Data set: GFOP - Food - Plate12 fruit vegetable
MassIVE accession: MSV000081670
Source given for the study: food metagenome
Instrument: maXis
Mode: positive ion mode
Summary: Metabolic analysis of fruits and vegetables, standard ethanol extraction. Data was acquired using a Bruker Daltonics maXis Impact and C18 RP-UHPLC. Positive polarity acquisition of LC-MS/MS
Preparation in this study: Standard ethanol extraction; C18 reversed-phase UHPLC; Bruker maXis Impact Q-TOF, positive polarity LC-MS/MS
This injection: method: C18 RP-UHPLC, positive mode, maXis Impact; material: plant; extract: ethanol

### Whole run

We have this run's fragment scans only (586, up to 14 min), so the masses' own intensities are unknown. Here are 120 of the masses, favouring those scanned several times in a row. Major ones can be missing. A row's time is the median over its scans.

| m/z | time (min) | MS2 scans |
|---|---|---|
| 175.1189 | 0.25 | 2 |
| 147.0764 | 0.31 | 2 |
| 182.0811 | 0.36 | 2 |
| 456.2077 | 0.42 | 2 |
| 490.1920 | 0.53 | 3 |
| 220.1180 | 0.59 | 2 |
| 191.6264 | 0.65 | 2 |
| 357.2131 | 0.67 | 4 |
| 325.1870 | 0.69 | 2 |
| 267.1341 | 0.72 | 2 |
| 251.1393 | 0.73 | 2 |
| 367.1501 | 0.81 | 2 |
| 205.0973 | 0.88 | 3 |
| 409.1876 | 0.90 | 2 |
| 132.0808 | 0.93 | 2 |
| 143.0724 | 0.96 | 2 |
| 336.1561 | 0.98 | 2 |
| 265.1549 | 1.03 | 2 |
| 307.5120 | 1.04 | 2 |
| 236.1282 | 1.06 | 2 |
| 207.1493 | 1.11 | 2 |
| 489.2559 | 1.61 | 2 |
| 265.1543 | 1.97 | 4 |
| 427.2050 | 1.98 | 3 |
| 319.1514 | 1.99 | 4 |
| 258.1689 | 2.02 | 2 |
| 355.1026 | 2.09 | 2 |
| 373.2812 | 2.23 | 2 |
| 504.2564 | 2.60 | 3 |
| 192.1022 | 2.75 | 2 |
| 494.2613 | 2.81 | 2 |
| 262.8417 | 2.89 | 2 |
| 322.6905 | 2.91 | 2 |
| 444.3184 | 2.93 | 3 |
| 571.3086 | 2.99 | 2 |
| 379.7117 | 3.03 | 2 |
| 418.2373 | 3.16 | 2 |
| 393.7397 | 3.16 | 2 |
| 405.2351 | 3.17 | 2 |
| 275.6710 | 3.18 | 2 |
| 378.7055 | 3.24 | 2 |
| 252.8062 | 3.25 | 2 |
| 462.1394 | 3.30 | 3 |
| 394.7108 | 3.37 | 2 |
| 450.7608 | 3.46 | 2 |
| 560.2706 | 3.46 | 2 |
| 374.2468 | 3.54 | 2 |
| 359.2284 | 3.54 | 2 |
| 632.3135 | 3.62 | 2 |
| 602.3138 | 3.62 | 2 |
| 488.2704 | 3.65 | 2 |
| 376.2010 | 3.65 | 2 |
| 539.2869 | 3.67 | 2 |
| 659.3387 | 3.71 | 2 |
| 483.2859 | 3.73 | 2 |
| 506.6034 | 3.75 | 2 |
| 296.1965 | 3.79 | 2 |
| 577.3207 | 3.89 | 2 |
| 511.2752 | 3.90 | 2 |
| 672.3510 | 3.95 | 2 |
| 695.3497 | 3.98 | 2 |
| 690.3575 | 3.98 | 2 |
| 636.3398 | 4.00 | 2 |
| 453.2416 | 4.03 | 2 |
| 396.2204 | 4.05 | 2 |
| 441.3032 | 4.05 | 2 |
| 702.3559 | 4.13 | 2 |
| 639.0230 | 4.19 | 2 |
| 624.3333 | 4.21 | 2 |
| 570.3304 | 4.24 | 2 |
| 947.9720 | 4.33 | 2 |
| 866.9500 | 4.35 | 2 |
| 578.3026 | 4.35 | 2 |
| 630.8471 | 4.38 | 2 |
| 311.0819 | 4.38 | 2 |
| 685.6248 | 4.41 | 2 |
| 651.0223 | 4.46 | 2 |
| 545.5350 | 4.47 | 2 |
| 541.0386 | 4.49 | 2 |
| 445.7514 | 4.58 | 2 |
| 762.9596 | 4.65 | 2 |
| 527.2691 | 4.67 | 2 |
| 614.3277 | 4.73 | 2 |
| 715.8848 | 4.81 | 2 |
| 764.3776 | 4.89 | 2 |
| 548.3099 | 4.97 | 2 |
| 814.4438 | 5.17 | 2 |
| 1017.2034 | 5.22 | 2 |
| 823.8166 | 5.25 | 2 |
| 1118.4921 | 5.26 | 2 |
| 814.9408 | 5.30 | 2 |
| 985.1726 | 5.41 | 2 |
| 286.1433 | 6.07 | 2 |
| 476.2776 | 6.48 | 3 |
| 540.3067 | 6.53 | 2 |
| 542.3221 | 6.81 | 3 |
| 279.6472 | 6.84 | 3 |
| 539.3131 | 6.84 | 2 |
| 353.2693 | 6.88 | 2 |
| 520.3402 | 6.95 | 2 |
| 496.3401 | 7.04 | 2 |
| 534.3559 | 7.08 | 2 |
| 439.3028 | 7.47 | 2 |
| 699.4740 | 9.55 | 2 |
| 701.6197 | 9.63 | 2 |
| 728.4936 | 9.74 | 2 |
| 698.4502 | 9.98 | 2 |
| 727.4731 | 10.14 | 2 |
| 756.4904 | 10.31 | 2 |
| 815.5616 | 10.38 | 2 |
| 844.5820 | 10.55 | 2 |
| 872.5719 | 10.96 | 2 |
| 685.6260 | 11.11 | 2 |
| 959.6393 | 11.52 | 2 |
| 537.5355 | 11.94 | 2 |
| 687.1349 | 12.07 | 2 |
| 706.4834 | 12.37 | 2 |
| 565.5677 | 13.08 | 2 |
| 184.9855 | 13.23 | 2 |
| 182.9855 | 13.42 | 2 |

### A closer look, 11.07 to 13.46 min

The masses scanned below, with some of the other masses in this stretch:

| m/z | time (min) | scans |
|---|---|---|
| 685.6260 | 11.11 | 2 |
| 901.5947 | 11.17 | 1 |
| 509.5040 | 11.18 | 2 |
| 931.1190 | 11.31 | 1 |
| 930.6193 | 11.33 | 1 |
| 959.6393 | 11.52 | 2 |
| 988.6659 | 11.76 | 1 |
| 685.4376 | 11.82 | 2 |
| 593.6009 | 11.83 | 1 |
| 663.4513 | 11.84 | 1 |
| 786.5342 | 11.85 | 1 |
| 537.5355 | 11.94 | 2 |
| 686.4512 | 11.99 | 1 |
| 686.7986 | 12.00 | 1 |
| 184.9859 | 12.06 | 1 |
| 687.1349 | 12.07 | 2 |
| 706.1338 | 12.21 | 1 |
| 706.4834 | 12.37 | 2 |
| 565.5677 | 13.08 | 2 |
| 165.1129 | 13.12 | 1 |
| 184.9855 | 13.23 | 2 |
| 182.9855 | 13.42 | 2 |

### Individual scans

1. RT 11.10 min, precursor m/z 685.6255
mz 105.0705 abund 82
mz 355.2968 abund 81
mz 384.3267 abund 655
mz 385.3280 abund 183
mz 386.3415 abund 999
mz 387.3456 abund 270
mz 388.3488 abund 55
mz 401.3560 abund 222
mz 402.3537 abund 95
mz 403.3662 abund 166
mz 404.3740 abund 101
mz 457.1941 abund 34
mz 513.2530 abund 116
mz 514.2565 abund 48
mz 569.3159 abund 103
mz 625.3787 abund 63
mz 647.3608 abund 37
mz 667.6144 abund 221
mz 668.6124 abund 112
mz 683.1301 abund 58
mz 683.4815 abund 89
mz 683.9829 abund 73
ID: Mass differences fit H2O to 667.6144. Formula candidates: C44H81N2O3+, score 0.55. If right, neutral C44H80N2O3, [M+H]+. Under C44H81N2O3+: peaks explained: 667.6144 C44H79N2O2+, 386.3415 C26H44NO+, 384.3267 C26H42NO+, 355.2968 C20H39N2O3+, 105.0705 C8H9+. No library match.

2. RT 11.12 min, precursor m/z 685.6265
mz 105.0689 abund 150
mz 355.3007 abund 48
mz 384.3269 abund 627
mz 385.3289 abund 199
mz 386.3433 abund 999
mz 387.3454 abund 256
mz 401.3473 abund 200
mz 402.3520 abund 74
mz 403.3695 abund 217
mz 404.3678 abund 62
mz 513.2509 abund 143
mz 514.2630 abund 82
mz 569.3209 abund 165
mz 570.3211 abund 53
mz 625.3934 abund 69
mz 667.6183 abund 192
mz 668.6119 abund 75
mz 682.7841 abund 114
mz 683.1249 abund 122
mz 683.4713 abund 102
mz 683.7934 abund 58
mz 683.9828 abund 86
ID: Mass differences fit H2O to 667.6183. Formula candidates: C44H81N2O3+, score 0.25. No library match.

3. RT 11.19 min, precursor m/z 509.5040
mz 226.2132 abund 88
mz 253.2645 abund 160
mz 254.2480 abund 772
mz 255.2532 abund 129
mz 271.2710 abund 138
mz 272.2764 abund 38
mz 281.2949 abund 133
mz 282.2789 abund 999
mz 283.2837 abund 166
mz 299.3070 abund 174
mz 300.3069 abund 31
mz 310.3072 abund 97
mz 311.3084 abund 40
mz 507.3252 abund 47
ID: [M+H]+ of C32H64N2O2; a weak lead is N-[2-(tetradecanoylamino)ethyl]hexadecanamide, CCCCCCCCCCCCCCCC(=O)NCCNC(=O)CCCCCCCCCCCCC or something close to it. Likely class: Fatty Acyls.
Peak formulas, by exact mass:
253.2645: C16H33N2+
254.2480: C16H32NO+
281.2949: C18H37N2+
282.2789: C18H36NO+
299.3070: C18H39N2O+

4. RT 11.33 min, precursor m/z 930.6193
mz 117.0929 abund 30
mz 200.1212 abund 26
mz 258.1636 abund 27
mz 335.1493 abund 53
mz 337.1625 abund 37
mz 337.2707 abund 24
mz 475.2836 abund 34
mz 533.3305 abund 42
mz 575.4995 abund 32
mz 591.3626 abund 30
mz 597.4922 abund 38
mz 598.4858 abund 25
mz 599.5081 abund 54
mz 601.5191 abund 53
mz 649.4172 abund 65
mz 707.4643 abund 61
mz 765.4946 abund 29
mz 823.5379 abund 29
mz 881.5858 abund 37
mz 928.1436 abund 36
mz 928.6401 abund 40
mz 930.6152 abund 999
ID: No confident formula. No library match.

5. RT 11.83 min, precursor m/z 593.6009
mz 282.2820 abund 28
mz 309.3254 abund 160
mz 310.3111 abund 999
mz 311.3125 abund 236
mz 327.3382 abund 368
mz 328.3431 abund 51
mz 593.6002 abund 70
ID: [M+H]+ of C38H76N2O2; probably CCCCCCCCCCCCCCCCCC(=O)NCCNC(=O)CCCCCCCCCCCCCCCCC or a near isomer.
Peak formulas, by exact mass:
310.3111: C20H40NO+
327.3382: C20H43N2O+
593.6002: C38H77N2O2+ precursor

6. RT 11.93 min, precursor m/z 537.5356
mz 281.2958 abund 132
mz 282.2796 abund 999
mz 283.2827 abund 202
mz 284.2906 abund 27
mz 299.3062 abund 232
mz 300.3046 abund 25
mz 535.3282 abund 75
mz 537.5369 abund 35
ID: [M+H]+ of C34H68N2O2; a weak lead is N-[2-(hexadecanoylamino)ethyl]hexadecanamide, CCCCCCCCCCCCCCCC(=O)NCCNC(=O)CCCCCCCCCCCCCCC or something close to it. Likely class: Fatty Acyls.
Peak formulas, by exact mass:
281.2958: C18H37N2+
282.2796: C18H36NO+
299.3062: C18H39N2O+
537.5369: C34H69N2O2+ precursor

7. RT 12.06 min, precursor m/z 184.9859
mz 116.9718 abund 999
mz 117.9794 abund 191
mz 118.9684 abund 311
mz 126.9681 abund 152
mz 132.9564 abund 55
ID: Likely inorganic or metal-containing ion.

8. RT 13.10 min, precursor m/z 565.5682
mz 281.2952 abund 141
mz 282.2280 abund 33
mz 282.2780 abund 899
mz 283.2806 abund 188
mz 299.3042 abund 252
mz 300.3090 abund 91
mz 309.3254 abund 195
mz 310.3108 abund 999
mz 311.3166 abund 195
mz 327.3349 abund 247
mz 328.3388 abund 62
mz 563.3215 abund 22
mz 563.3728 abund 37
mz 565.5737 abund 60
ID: Tentative composition C36H73N2O2+. This spectrum alone may not be enough to confirm it.

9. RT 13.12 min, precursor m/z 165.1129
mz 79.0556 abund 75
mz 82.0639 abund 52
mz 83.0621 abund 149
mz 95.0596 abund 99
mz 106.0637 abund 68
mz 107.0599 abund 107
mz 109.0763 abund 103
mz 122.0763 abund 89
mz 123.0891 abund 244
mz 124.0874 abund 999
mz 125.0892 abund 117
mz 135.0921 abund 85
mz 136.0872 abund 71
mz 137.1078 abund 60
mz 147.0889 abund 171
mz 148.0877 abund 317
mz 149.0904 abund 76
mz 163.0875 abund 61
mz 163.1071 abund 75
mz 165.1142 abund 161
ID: Composition C8H13N4+; not identified further. This scan alone may not settle the call.
Peak formulas, by exact mass:
95.0596: C5H7N2+ (C3H6N2 lost)
107.0599: C6H7N2+ (C2H6N2 lost)
109.0763: C6H9N2+ (C2H4N2 lost)
124.0874: C6H10N3+ (C2H3N lost)
136.0872: C7H10N3+ (CH3N lost)
148.0877: C8H10N3+ (NH3 lost)

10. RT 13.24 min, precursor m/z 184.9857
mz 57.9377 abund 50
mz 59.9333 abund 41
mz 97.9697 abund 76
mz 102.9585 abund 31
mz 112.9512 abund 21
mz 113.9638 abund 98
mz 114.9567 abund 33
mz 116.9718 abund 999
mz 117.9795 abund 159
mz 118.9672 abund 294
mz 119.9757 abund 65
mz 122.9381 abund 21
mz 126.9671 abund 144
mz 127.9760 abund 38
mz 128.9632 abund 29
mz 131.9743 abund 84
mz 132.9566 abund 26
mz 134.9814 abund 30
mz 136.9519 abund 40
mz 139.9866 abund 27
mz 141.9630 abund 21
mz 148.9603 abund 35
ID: Likely inorganic or metal-containing ion.

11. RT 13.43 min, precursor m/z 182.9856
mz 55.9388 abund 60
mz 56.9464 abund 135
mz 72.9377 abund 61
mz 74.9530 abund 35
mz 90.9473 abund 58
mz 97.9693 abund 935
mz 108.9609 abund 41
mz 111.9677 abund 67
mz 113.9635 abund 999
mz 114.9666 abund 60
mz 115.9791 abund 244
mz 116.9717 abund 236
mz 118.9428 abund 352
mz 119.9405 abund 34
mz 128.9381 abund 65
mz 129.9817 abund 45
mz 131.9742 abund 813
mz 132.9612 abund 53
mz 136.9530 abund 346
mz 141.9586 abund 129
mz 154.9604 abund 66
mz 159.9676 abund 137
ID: Likely inorganic or metal-containing ion.

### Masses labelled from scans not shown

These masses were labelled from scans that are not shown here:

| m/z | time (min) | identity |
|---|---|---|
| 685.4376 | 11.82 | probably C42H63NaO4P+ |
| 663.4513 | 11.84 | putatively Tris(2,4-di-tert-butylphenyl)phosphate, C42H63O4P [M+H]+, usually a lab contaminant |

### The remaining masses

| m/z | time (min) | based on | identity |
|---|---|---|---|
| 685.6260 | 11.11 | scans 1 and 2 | no label |
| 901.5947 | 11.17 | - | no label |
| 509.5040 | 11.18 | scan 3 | tentatively N-[2-(tetradecanoylamino)ethyl]hexadecanamide or an isomer, C32H64N2O2 [M+H]+, usually a lab contaminant |
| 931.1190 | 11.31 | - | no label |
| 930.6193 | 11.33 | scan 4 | no label |
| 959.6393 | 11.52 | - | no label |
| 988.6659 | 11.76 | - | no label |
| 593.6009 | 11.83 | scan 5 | likely CCCCCCCCCCCCCCCCCC(=O)NCCNC(=O)CCCCCCCCCCCCCCCCC or an isomer, C38H76N2O2 [M+H]+, usually a lab contaminant |
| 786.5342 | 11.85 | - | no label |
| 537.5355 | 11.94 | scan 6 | tentatively N-[2-(hexadecanoylamino)ethyl]hexadecanamide or an isomer, C34H68N2O2 [M+H]+, usually a lab contaminant |
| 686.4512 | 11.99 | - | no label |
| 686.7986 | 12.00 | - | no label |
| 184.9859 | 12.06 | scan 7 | probably an inorganic or metal-containing ion |
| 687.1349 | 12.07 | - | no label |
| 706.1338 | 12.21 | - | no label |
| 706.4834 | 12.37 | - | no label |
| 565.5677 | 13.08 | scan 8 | tentatively C36H73N2O2+ |
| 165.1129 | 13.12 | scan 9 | probably C8H13N4+ |
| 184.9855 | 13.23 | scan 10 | probably an inorganic or metal-containing ion |
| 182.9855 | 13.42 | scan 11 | probably an inorganic or metal-containing ion |